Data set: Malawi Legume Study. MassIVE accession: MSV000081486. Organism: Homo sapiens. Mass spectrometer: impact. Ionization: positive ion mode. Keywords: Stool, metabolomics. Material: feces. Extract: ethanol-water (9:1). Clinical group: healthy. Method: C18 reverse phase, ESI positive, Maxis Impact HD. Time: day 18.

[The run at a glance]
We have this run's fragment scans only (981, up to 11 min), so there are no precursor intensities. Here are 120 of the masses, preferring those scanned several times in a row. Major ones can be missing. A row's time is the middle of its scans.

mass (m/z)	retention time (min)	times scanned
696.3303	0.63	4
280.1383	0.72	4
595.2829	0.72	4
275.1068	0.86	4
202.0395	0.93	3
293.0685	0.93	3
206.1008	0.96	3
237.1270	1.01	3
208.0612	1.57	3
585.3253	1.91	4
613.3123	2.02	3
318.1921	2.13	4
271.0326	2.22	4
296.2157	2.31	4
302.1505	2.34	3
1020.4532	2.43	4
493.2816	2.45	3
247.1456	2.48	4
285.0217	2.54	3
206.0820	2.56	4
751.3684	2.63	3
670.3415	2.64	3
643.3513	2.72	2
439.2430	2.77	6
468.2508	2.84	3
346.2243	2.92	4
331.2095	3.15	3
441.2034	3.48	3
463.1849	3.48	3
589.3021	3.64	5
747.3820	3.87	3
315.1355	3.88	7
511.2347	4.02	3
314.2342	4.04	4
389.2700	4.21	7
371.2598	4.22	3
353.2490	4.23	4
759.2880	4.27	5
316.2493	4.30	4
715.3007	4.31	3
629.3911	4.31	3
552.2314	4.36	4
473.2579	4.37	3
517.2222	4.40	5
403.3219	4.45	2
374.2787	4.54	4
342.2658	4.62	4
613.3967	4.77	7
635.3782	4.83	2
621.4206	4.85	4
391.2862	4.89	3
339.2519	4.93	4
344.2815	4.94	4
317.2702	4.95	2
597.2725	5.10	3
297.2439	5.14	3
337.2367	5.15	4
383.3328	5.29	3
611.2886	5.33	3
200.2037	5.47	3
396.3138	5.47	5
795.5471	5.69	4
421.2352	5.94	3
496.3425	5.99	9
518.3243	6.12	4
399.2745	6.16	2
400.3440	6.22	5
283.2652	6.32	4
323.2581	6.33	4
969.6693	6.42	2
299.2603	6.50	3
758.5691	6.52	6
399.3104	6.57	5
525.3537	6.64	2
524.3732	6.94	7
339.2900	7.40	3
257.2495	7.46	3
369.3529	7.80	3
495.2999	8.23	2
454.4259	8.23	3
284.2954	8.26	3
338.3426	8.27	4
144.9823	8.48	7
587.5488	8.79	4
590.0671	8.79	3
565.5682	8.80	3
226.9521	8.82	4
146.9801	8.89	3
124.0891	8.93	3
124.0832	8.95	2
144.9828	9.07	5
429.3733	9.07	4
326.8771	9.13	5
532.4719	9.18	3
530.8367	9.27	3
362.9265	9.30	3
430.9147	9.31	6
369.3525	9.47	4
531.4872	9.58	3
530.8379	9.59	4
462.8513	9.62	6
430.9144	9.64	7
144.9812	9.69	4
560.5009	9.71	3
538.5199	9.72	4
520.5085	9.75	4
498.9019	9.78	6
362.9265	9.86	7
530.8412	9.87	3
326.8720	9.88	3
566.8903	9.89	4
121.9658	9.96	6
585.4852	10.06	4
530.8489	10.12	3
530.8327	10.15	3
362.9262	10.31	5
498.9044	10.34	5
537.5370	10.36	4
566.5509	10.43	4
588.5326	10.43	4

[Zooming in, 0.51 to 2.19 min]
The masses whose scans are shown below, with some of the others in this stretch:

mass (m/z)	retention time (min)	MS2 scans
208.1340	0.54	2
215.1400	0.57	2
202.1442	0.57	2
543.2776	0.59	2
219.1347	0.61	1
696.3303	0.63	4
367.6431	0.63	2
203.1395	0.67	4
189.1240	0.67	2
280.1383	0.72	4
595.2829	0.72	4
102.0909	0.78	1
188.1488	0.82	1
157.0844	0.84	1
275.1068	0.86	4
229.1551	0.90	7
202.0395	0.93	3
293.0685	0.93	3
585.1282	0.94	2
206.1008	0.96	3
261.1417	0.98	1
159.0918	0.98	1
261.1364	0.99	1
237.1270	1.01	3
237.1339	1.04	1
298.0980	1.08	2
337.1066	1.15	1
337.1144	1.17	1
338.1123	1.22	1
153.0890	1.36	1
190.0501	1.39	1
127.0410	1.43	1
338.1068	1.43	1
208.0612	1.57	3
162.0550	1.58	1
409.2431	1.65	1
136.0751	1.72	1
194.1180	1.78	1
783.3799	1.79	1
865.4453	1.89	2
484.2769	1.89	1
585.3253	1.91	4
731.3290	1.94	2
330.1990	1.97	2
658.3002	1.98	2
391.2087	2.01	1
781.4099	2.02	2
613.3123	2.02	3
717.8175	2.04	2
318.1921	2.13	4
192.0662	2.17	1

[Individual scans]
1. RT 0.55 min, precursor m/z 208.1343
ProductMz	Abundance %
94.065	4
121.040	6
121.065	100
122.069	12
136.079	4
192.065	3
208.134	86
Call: Tentative composition C12H18NO2+. A better scan would help confirm this. Estimated probability 0.79.
Assigned peaks: 208.134 C12H18NO2+ precursor; 121.065 C8H9O+ (C4H9NO lost)
Structure candidates for C12H18NO2 [M]+, most likely first: COc1ccc(C(=O)C[N+](C)(C)C)cc1 (in silico): 0.11; [2-(3-methoxyphenyl)-2-oxoethyl]-trimethylazanium, COc1cccc(C(=O)C[N+](C)(C)C)c1: 0.06; other: 0.83

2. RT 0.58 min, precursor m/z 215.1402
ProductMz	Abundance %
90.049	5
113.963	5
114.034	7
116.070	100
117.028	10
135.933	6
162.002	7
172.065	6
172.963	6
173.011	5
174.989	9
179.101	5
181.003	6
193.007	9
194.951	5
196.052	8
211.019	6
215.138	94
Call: Likely formula C10H18N2O3 ([M+H]+, ion C10H19N2O3+). A better scan would help confirm this. Estimated probability 0.88.
Assigned peaks: 215.138 C10H19N2O3+ precursor; 116.070 C5H10NO2+ (C5H9NO lost)

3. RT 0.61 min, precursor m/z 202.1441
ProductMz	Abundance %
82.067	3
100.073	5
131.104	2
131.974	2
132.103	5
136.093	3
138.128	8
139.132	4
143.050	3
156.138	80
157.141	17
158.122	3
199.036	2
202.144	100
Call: Likely formula C10H19NO3 ([M+H]+, ion C10H20NO3+). Estimated probability 0.91. Likely class: Carboxylic acids and derivatives.
Assigned peaks: 202.144 C10H20NO3+ precursor; 156.138 C9H18NO+ (CH2O2 lost); 138.128 C9H16N+ (CH2O2 + H2O lost)

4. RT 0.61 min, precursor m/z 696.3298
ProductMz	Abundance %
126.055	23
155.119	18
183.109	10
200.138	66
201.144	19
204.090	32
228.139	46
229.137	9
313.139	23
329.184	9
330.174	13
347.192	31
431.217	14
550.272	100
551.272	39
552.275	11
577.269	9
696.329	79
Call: Likely formula C28H49N5O15 ([M+H]+, ion C28H50N5O15+). Estimated probability 0.73.
Assigned peaks: 696.329 C28H50N5O15+ precursor; 550.272 C22H40N5O11+; 431.217 C18H31N4O8+; 347.192 C14H27N4O6+; 313.139 C14H21N2O6+; 228.139 C15H18NO+; 200.138 C9H18N3O2+; 183.109 C4H15N4O4+; 126.055 C6H8NO2+
Structure candidates for C28H49N5O15 [M+H]+, most likely first: CC(=O)NC1C(NC(=O)CC(N)C(=O)NC(CC(C)C)C(=O)NC(C(=O)O)C(C)OC2OC(C)C(O)C(O)C2O)OC(CO)C(O)C1O (in silico): 0.12; other: 0.88

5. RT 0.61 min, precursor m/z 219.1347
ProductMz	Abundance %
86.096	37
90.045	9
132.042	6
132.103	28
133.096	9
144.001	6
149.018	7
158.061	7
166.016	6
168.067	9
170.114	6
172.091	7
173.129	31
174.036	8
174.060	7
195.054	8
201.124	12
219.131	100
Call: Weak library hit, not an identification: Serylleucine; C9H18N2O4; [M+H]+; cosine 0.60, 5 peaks. Tentative formulas, best first: C9H19N2O4+, score 0.78. If right, neutral C9H18N2O4, [M+H]+. Under C9H19N2O4+: fragment formulas: 201.124 C9H17N2O3+, 173.129 C8H17N2O2+, 132.103 C6H14NO2+, 86.096 C5H12N+. Precursor loses H2O to 201.124, CH2O2 to 173.129.

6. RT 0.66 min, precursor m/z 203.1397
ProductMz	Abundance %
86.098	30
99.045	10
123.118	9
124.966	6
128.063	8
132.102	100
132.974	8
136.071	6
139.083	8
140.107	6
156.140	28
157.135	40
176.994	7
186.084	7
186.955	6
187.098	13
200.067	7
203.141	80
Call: [M+H]+ of C9H18N2O3; a weak lead is Ala-Leu, CC(C)CC(NC(=O)C(C)N)C(=O)O or something close to it.

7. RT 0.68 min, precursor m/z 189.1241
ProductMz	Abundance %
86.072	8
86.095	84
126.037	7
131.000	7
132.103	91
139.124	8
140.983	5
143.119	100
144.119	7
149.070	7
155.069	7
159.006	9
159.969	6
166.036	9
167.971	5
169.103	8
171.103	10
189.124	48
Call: Likely formula C8H16N2O3 ([M+H]+, ion C8H17N2O3+). Estimated probability 0.93.
Assigned peaks: 189.124 C8H17N2O3+ precursor; 143.119 C7H15N2O+ (CH2O2 lost); 132.103 C6H14NO2+ (C2H3NO lost); 86.095 C5H12N+
Structure candidates for C8H16N2O3 [M+H]+, most likely first: Gly-Ile, CCC(C)C(NC(=O)CN)C(=O)O: 0.15; Gly-Leu, CC(C)CC(NC(=O)CN)C(=O)O: 0.12; other: 0.73

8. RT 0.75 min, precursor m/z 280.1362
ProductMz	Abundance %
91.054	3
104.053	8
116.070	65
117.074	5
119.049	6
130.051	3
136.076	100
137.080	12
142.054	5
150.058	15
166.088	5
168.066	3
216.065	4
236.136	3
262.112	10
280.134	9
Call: Tentative formulas, best first: C15H22NO2S+, score 0.46. Low-mass fragments fit 116.070 C5H10NO2+.

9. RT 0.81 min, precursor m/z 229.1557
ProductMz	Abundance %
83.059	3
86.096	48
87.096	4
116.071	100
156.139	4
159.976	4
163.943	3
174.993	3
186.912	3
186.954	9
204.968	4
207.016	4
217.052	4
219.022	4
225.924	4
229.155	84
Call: Likely formula C11H20N2O3 ([M+H]+, ion C11H21N2O3+). Estimated probability 0.92. Likely class: Carboxylic acids and derivatives. A better scan would help confirm this.
Assigned peaks: 229.155 C11H21N2O3+ precursor; 156.139 C9H18NO+ (C2H3NO2 lost); 116.071 C5H10NO2+; 86.096 C5H12N+
Structure candidates for C11H20N2O3 [M+H]+, most likely first: H-Ile-Pro-OH, CCC(C)C(N)C(=O)N1CCCC1C(=O)O: 0.17; Leucylproline, CC(C)CC(N)C(=O)N1CCCC1C(=O)O: 0.13; other: 0.70

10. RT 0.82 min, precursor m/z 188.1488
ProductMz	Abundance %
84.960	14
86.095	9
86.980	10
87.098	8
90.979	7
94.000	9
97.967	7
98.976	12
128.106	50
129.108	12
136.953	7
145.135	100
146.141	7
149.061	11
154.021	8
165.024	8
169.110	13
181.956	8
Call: No confident match or formula.

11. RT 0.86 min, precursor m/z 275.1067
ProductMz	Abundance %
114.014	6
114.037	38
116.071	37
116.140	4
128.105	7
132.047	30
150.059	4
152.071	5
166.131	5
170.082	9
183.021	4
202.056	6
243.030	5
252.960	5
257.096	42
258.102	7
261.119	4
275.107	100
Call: Likely formula C11H18N2O4S ([M+H]+, ion C11H19N2O4S+). Estimated probability 0.90.
Assigned peaks: 275.107 C11H19N2O4S+ precursor; 257.096 C11H17N2O3S+ (H2O lost); 170.082 C8H12NO3+; 152.071 C8H10NO2+; 150.059 C5H12NO2S+; 132.047 C5H10NOS+; 116.071 C5H10NO2+; 114.037 C5H8NS+

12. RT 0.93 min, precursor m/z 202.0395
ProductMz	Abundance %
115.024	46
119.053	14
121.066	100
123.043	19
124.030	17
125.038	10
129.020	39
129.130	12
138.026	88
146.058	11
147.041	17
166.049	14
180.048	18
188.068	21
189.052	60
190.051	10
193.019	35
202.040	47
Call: Unknown.

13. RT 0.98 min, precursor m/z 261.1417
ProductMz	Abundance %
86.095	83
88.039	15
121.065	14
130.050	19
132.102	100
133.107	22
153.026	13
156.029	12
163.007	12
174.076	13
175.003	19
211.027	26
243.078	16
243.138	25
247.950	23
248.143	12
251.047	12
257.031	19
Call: Low-mass fragments fit 86.095 C5H12N+.

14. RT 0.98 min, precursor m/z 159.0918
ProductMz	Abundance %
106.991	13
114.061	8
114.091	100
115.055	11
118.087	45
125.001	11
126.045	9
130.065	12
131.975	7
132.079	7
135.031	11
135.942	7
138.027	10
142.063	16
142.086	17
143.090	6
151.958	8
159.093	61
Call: Low-mass fragments fit 115.055 C9H7+.

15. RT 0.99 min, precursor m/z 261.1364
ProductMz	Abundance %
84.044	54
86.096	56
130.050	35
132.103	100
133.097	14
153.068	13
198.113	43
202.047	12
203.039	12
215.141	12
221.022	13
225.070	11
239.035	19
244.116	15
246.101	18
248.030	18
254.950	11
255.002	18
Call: Low-mass fragments fit 132.103 C6H14NO2+, 86.096 C5H12N+.

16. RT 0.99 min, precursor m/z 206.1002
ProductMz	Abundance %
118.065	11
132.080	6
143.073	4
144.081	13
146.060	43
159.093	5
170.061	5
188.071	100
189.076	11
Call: Low-mass fragments fit 144.081 C10H10N+, 118.065 C8H8N+.

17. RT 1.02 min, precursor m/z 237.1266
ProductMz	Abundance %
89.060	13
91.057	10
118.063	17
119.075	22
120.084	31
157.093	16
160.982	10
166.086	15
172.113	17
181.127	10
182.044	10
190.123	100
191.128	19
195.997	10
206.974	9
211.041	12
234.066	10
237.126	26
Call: Low-mass fragments fit 89.060 C4H9O2+.

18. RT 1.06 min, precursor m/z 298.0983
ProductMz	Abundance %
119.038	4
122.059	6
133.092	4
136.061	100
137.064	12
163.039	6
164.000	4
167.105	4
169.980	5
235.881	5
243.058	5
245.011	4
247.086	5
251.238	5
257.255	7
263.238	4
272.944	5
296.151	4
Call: [M+H]+ of C11H15N5O3S; best candidate, uncertain: 5'-methylthioadenosine, CSCC1OC(n2cnc3c(N)ncnc32)C(O)C1O. Estimated probability 0.56. Likely class: 5'-deoxyribonucleosides.
Assigned peaks: 136.061 C5H6N5+
Structure candidates for C11H15N5O3S [M+H]+, most likely first: 5'-methylthioadenosine, CSCC1OC(n2cnc3c(N)ncnc32)C(O)C1O: 0.56; CSC1C(O)C(CO)OC1n1cnc2c(N)ncnc21: 0.10; CC1(n2cnc3c(N)ncnc32)OC(CO)C(O)C1S: 0.07; other: 0.27

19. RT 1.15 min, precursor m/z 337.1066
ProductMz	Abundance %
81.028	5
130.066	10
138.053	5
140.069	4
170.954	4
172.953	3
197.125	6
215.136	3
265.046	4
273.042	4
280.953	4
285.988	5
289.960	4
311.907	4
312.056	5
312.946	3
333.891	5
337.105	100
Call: Tentative composition C18H18NaO5+. This ion alone may not settle the call.

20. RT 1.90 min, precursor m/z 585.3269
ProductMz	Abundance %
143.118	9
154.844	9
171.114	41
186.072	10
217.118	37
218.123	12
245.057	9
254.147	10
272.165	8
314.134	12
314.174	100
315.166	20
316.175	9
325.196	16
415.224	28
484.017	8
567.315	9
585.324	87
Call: Likely formula C26H44N6O9 ([M+H]+, ion C26H45N6O9+). A better scan would help confirm this. Estimated probability 0.89.
Assigned peaks: 585.324 C26H45N6O9+ precursor; 567.315 C26H43N6O8+ (H2O lost); 415.224 C23H31N2O5+; 314.134 C13H20N3O6+; 272.165 C17H22NO2+; 254.147 C7H20N5O5+; 186.072 C3H12N3O6+; 171.114 C8H15N2O2+; 143.118 C7H15N2O+
Structure candidates for C26H44N6O9 [M+H]+, most likely first: CC(N)C(=O)NC(C(=O)NC(C(=O)N1CCCC1C(=O)N1CCCC1C(=O)NC(C(=O)O)C(C)O)C(C)O)C(C)C (in silico): 0.12; other: 0.88

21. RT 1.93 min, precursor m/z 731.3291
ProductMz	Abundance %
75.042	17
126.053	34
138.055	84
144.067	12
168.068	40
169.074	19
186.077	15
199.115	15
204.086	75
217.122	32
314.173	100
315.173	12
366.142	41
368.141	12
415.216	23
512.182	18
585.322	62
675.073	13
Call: Tentative formulas, best first: C40H51N4O5S2+, score 0.17; C39H47N4O10+, score 0.12.

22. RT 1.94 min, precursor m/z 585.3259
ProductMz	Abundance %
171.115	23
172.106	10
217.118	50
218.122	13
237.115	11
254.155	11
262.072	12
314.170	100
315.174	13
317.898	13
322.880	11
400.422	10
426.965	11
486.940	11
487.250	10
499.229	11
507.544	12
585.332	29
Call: Likely formula C26H44N6O9 ([M+H]+, ion C26H45N6O9+). A better scan would help confirm this. Estimated probability 0.89.
Assigned peaks: 487.250 C20H35N6O8+ (C6H10O lost); 314.170 C14H24N3O5+; 254.155 C17H20NO+; 237.115 C14H13N4+
Structure candidates for C26H44N6O9 [M+H]+, most likely first: CC(N)C(=O)NC(C(=O)NC(C(=O)N1CCCC1C(=O)N1CCCC1C(=O)NC(C(=O)O)C(C)O)C(C)O)C(C)C (in silico): 0.12; other: 0.88

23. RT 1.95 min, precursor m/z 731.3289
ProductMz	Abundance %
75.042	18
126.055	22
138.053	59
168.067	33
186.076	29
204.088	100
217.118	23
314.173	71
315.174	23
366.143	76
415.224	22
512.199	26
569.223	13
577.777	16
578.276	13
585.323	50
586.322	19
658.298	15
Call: Tentative formulas, best first: C39H47N4O10+, score 0.13.

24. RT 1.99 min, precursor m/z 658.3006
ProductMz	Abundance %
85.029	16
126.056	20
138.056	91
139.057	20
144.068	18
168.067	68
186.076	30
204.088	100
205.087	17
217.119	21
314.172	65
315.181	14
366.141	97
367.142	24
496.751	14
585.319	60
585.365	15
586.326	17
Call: Low-mass fragments fit 138.056 C7H8NO2+, 126.056 C6H8NO2+, 85.029 C4H5O2+.

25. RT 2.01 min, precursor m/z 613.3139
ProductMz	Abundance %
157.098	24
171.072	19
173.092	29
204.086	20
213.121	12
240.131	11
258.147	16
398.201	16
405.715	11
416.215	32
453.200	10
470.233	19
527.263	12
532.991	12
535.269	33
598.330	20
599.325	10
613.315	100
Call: Precursor loses C6H6 to 535.269.

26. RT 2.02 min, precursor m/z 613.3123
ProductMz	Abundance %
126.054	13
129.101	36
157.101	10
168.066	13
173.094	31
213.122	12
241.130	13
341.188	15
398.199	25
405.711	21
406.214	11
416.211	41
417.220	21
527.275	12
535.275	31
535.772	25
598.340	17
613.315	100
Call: Low-mass fragments fit 157.101 C12H13+.

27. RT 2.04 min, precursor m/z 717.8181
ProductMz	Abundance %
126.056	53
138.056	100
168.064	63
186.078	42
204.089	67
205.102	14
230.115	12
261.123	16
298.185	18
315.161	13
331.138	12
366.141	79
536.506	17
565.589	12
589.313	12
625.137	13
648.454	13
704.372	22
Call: Low-mass fragments fit 138.056 C7H8NO2+, 126.056 C6H8NO2+.

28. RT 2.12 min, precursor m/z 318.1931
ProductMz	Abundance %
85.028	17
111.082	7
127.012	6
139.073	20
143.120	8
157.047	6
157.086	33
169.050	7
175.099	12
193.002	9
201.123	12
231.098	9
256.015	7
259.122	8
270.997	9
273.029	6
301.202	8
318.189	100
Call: The ion is C15H28NO6+. A better scan would help confirm this.

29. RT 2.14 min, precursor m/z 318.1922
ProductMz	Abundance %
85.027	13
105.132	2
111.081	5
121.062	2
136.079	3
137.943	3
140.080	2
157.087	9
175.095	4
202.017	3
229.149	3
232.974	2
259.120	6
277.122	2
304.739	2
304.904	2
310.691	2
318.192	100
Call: Tentative composition C15H28NO6+.

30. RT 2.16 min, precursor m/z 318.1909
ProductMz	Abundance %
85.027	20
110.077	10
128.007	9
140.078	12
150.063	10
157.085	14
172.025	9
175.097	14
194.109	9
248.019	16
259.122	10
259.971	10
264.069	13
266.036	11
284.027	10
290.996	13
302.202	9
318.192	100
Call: The ion is C15H28NO6+. A better scan would help confirm this.

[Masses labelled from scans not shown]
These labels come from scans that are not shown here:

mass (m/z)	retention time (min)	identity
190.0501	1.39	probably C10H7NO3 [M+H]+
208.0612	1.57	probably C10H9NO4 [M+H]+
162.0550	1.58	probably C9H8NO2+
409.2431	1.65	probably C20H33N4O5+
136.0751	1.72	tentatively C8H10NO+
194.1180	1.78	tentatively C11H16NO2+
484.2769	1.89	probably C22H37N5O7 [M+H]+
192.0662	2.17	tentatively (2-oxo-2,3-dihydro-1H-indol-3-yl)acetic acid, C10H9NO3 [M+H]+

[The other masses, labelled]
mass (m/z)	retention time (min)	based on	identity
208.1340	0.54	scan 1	tentatively C12H18NO2+
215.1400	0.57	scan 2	probably C10H18N2O3 [M+H]+
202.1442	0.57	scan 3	probably C10H19NO3 [M+H]+
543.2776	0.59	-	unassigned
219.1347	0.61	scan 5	unassigned
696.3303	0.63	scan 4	probably C28H49N5O15 [M+H]+
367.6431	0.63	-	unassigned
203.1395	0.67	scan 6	tentatively Ala-Leu or an isomer, C9H18N2O3 [M+H]+
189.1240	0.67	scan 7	probably C8H16N2O3 [M+H]+
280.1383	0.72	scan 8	unassigned
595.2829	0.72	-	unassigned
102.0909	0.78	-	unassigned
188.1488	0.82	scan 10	unassigned
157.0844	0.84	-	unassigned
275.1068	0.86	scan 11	probably C11H18N2O4S [M+H]+
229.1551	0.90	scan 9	probably C11H20N2O3 [M+H]+
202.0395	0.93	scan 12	unassigned
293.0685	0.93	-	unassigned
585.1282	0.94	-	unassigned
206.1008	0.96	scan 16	unassigned
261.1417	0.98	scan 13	unassigned
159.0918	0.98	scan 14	unassigned
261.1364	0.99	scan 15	unassigned
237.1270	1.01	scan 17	unassigned
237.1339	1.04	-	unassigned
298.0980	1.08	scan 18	tentatively 5'-methylthioadenosine, C11H15N5O3S [M+H]+
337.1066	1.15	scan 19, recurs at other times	tentatively C18H18NaO5+ (perhaps background, or a peak's tail)
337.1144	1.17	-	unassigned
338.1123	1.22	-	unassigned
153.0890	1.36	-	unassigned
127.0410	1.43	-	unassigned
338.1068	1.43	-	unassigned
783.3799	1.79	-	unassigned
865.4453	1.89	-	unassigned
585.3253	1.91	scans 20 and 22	probably C26H44N6O9 [M+H]+
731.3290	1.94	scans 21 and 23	unassigned
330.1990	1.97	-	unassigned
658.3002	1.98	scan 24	unassigned
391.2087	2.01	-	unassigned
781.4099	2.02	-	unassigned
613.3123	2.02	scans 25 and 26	unassigned
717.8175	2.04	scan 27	unassigned
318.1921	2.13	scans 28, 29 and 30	probably C15H28NO6+